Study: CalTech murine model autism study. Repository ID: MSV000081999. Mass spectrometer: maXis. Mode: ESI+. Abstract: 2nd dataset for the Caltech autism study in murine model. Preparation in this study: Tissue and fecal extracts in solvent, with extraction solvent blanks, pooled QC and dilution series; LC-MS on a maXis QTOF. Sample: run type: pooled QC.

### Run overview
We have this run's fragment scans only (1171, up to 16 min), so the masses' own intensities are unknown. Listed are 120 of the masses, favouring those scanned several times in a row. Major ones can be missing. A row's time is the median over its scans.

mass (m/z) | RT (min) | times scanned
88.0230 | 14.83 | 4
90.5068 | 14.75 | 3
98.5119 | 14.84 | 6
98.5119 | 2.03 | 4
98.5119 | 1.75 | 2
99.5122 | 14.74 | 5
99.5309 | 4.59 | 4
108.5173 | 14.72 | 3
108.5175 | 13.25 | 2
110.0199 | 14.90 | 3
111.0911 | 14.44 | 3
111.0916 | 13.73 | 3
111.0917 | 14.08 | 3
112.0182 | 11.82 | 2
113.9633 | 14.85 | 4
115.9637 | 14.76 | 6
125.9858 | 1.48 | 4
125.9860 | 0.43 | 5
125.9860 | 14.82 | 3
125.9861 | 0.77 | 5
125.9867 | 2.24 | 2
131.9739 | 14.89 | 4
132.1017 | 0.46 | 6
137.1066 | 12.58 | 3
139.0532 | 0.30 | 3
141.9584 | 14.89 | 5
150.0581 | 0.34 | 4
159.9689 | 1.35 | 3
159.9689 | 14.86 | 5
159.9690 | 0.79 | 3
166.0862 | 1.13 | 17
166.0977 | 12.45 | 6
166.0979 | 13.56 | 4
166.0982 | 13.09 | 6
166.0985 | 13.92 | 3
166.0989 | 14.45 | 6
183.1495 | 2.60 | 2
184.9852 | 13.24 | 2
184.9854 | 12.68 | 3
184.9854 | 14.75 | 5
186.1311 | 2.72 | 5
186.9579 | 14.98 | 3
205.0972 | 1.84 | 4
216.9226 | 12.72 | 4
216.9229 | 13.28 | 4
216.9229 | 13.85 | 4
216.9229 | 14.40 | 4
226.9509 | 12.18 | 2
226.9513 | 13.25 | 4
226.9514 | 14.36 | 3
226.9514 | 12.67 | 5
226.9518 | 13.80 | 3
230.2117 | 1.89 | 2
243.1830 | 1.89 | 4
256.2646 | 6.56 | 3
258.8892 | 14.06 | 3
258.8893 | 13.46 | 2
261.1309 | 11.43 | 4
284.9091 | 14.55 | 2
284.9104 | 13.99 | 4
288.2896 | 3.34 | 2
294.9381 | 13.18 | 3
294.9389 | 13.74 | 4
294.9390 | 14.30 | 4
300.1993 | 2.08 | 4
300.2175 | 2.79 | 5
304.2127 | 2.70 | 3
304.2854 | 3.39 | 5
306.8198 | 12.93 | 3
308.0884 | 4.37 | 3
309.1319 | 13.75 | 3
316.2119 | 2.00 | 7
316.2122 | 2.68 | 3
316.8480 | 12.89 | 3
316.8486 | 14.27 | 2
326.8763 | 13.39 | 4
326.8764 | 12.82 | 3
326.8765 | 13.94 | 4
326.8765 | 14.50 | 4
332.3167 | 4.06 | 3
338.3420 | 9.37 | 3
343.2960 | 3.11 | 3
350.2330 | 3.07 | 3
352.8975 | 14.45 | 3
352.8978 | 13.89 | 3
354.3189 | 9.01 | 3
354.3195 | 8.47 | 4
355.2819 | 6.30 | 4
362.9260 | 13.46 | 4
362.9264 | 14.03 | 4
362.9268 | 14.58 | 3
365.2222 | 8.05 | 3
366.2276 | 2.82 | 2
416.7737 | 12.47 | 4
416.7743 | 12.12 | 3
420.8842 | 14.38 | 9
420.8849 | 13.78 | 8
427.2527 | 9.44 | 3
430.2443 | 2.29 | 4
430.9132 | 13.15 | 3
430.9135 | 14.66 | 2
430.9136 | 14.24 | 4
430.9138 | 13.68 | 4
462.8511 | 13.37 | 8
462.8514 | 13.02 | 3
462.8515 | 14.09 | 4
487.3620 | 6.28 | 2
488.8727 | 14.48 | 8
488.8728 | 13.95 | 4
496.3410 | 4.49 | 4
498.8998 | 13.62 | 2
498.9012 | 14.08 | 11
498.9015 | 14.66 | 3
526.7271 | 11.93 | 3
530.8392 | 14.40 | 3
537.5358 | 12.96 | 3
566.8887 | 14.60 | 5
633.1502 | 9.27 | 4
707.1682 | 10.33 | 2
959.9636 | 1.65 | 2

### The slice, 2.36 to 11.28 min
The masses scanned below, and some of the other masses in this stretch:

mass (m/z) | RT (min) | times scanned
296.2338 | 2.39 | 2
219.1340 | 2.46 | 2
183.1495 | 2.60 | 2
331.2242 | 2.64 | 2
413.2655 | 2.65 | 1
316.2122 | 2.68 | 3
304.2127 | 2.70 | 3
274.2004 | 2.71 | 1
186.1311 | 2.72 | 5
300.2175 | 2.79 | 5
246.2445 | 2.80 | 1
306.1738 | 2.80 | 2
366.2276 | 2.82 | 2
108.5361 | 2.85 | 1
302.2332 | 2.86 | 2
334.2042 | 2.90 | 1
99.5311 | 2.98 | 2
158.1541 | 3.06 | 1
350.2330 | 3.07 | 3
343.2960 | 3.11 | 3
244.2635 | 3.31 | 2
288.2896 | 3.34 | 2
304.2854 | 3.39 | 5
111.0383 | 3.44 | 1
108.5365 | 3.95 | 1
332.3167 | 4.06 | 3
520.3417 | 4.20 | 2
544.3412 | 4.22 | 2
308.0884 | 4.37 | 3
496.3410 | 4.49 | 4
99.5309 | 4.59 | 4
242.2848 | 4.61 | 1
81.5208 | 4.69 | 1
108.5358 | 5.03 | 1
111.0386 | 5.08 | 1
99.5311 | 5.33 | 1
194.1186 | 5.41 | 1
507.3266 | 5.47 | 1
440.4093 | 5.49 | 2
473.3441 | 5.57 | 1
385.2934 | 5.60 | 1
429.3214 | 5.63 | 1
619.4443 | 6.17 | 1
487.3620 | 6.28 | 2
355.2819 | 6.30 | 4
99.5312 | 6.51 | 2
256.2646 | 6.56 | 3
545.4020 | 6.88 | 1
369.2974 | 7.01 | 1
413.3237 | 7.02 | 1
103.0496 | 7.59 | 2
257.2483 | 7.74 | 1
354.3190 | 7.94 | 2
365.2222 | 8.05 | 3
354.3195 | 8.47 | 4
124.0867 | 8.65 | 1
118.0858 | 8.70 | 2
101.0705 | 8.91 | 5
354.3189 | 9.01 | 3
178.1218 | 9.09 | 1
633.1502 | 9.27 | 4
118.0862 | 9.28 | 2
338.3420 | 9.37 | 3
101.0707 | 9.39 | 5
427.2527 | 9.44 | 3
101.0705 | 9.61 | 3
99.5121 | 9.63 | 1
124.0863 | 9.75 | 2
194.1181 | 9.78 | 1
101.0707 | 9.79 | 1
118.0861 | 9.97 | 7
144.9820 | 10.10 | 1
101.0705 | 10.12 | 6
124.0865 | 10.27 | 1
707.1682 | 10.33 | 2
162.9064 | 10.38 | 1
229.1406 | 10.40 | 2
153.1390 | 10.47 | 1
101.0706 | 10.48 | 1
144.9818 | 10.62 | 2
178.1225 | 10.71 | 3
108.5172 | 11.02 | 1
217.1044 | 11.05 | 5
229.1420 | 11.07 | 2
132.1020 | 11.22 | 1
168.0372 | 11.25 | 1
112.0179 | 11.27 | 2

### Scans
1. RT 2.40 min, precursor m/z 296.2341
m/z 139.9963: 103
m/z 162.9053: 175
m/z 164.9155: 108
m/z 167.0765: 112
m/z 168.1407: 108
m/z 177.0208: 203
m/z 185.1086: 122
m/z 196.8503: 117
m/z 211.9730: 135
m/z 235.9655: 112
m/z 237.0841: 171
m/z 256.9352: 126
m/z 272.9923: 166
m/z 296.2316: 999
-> Composition C16H30N3O2+; not identified further. This scan alone may not settle the call. Some main peaks are unassigned, so the spectrum may be mixed.

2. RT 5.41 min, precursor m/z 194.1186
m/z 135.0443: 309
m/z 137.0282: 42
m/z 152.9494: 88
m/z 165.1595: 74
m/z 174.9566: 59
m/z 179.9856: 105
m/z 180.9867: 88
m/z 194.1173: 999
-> Ion formula probably C11H16NO2+. This scan alone may not settle the call.

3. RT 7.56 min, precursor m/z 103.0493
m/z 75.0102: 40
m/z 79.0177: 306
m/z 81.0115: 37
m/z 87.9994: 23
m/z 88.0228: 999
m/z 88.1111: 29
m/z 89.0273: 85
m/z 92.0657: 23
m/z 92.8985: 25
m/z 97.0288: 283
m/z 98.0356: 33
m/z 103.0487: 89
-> Ion formula probably C3H7N2O2+. This scan alone may not settle the call. Some main peaks are unassigned, so the spectrum may be mixed.

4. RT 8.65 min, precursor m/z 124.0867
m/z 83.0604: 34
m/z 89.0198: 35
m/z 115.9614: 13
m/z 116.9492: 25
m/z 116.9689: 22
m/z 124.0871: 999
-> Ion formula probably C6H10N3+.

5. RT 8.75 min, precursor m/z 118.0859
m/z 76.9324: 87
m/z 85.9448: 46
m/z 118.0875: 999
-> Ion formula probably C5H12NO2+.

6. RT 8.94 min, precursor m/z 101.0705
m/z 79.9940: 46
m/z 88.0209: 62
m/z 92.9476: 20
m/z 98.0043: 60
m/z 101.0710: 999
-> Ion formula probably C4H9N2O+. This scan alone may not settle the call.

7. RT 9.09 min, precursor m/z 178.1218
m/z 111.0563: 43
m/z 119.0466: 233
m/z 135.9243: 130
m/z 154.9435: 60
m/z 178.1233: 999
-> Ion formula probably C11H16NO+.

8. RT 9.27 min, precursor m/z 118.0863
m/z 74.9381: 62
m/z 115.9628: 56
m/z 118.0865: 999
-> Ion formula probably C5H12NO2+. This scan alone may not settle the call.

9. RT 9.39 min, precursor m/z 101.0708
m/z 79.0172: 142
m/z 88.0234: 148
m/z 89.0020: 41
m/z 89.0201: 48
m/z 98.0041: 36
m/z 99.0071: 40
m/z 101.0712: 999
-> Ion formula probably C4H9N2O+.

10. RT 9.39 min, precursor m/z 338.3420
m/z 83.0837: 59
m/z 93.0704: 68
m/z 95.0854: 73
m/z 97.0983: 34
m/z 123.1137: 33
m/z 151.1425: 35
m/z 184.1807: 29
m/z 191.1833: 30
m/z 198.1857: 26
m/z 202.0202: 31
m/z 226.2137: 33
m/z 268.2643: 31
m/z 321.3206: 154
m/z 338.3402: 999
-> Composition C22H44NO+; not identified further.

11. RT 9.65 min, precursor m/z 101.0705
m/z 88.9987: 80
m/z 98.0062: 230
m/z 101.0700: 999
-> Ion formula probably C4H9N2O+. This scan alone may not settle the call.

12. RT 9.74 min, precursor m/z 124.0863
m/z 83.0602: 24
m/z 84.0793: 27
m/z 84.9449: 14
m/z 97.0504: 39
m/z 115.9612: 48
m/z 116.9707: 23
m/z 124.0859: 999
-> Ion formula probably C6H10N3+.

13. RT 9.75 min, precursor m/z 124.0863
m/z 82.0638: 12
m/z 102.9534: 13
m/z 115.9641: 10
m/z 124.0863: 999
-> Ion formula probably C6H10N3+.

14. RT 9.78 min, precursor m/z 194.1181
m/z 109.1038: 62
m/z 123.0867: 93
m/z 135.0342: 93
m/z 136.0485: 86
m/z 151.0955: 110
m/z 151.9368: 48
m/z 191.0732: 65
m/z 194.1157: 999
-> Ion formula probably C11H16NO2+.

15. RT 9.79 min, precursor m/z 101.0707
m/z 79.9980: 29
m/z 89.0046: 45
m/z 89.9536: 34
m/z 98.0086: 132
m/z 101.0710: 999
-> Ion formula probably C4H9N2O+. This scan alone may not settle the call.

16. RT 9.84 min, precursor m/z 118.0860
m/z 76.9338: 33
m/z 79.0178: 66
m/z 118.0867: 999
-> Ion formula probably C5H12NO2+. This scan alone may not settle the call.

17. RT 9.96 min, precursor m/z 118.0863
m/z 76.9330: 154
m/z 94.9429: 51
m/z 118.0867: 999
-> Ion formula probably C5H12NO2+. This scan alone may not settle the call.

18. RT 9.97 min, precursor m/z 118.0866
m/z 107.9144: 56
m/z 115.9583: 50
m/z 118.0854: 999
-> Ion formula probably C5H12NO2+. This scan alone may not settle the call.

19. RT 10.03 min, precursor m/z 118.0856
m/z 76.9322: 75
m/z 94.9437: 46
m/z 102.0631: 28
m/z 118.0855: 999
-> Ion formula probably C5H12NO2+.

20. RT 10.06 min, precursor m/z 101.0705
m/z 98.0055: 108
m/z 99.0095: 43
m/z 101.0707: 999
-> Ion formula probably C4H9N2O+. This scan alone may not settle the call.

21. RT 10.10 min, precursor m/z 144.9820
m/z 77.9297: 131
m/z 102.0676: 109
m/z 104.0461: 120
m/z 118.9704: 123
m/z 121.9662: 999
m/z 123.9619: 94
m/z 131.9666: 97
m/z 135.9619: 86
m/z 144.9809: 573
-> Likely inorganic or metal-containing ion. (p = 0.80)

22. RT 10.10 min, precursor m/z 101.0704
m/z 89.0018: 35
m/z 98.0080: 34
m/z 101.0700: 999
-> Ion formula probably C4H9N2O+. This scan alone may not settle the call.

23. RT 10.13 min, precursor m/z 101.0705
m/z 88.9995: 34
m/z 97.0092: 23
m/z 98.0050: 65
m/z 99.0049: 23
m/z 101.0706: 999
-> Ion formula probably C4H9N2O+. This scan alone may not settle the call.

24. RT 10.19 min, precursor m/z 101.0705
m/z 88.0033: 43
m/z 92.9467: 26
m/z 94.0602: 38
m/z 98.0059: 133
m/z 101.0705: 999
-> Ion C4H9N2O+, likely [M+H]+ of C4H8N2O; structure open.

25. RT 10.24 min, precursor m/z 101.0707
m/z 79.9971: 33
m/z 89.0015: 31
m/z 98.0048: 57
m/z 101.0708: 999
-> Ion formula probably C4H9N2O+. This scan alone may not settle the call.

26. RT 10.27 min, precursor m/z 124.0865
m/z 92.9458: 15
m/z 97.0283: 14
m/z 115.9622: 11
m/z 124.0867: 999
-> Ion formula probably C6H10N3+.

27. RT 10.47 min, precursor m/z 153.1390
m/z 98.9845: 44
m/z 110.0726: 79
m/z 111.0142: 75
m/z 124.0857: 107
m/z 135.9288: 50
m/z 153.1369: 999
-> Ion formula probably C9H17N2+. This scan alone may not settle the call.

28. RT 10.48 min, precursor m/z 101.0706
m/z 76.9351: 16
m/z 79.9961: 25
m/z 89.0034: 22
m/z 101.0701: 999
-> Ion formula probably C4H9N2O+. This scan alone may not settle the call.

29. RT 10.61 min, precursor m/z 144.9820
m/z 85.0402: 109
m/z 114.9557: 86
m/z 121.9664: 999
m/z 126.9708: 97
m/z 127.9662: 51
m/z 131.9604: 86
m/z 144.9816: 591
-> Ion formula probably C5H2N2NaS+. This scan alone may not settle the call. Some main peaks are unassigned, so the spectrum may be mixed.

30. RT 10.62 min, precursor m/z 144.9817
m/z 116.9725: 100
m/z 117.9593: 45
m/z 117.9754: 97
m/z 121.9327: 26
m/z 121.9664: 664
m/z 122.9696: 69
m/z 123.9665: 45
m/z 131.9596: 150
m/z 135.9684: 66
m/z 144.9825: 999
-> Likely inorganic or metal-containing ion. (p = 0.80)

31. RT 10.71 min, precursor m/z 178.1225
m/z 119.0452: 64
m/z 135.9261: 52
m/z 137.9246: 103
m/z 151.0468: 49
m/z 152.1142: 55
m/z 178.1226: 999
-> Ion formula probably C11H16NO+.

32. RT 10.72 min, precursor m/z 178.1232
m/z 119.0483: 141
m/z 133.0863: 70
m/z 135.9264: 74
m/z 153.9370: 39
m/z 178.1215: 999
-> Ion formula probably C11H16NO+.

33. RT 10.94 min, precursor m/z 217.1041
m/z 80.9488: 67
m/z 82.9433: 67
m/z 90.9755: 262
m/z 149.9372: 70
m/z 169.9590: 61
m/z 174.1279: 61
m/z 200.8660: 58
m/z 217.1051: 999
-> Likely inorganic or metal-containing ion. This scan alone may not settle the call. (p = 0.77)

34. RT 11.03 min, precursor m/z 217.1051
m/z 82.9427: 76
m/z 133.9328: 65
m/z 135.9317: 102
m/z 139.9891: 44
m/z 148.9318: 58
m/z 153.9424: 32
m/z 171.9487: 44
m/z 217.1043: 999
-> Likely inorganic or metal-containing ion. This scan alone may not settle the call. (p = 0.74)

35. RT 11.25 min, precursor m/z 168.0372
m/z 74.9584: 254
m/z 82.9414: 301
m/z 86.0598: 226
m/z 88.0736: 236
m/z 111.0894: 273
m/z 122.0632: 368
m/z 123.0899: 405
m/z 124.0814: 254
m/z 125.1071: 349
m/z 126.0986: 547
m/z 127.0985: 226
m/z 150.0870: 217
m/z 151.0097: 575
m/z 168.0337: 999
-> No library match. Formula: undetermined. Mass differences fit NH3 to 151.0097.

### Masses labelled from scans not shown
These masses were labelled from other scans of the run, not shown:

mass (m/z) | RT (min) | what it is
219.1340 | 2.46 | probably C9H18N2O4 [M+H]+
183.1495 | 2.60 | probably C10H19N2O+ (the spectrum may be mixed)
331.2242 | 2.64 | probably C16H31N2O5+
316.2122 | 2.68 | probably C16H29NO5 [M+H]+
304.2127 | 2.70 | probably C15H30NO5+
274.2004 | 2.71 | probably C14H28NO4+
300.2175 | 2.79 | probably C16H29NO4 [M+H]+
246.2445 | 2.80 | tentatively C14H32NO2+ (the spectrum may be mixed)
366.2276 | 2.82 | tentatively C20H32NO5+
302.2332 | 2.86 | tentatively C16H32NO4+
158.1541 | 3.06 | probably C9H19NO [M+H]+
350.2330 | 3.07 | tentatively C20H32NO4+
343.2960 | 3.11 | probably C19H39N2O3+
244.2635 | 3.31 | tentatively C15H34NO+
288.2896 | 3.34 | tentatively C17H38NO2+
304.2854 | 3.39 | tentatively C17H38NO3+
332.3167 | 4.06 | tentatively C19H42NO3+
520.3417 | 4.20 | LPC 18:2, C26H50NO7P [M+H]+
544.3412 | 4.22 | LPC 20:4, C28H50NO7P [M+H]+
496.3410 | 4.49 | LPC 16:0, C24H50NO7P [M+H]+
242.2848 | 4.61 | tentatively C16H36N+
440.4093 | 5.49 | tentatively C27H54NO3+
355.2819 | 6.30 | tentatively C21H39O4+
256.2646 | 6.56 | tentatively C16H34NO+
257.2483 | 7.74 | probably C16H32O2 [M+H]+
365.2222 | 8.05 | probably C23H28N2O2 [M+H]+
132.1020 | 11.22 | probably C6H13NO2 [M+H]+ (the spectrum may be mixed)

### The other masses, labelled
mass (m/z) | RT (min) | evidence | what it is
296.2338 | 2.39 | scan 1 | probably C16H30N3O2+ (the spectrum may be mixed)
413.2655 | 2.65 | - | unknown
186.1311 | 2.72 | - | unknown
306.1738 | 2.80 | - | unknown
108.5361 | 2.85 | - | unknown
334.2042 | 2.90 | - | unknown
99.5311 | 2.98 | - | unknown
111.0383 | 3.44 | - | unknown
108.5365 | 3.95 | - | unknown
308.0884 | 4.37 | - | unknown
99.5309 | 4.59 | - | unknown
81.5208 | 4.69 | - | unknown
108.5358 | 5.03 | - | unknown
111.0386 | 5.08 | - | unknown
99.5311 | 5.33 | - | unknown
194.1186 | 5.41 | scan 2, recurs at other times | tentatively C11H16NO2+ (perhaps background, or a peak's tail)
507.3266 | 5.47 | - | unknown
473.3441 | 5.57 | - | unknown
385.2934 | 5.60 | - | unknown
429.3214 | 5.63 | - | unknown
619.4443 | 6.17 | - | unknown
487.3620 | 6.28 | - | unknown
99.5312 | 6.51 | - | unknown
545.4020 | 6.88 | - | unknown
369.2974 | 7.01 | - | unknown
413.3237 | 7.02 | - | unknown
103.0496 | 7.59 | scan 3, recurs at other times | tentatively C3H7N2O2+ (the spectrum may be mixed) (perhaps background, or a peak's tail)
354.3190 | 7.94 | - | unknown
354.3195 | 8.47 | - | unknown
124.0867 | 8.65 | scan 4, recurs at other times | tentatively C6H10N3+ (perhaps background, or a peak's tail)
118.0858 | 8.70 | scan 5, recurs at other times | tentatively C5H12NO2+ (perhaps background, or a peak's tail)
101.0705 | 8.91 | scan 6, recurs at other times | tentatively C4H9N2O+ (perhaps background, or a peak's tail)
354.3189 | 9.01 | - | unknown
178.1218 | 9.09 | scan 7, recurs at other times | tentatively C11H16NO+ (perhaps background, or a peak's tail)
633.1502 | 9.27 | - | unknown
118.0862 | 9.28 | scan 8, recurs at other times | tentatively C5H12NO2+ (perhaps background, or a peak's tail)
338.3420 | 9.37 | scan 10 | probably C22H44NO+
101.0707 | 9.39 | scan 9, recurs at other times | tentatively C4H9N2O+ (perhaps background, or a peak's tail)
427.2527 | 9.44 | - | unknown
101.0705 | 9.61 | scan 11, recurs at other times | tentatively C4H9N2O+ (perhaps background, or a peak's tail)
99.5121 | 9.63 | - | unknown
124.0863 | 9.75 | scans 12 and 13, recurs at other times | tentatively C6H10N3+ (perhaps background, or a peak's tail)
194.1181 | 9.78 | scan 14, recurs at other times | tentatively C11H16NO2+ (perhaps background, or a peak's tail)
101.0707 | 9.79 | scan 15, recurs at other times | tentatively C4H9N2O+ (perhaps background, or a peak's tail)
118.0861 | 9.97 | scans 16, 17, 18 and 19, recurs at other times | tentatively C5H12NO2+ (perhaps background, or a peak's tail)
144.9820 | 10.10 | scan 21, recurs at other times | probably an inorganic or metal-containing ion (perhaps background, or a peak's tail)
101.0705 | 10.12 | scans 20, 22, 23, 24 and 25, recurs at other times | probably C4H8N2O [M+H]+ (perhaps background, or a peak's tail)
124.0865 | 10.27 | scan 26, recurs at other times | tentatively C6H10N3+ (perhaps background, or a peak's tail)
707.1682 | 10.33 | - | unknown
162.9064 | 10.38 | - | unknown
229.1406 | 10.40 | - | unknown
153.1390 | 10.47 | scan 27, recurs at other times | tentatively C9H17N2+ (perhaps background, or a peak's tail)
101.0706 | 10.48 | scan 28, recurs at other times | tentatively C4H9N2O+ (perhaps background, or a peak's tail)
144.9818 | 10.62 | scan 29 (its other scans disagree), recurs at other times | tentatively C5H2N2NaS+ (the spectrum may be mixed) (perhaps background, or a peak's tail)
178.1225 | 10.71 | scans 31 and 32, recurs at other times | tentatively C11H16NO+ (perhaps background, or a peak's tail)
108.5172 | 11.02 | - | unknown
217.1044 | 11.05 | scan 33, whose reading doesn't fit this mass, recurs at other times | unknown (perhaps background, or a peak's tail)
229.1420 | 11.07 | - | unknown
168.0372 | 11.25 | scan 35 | unknown
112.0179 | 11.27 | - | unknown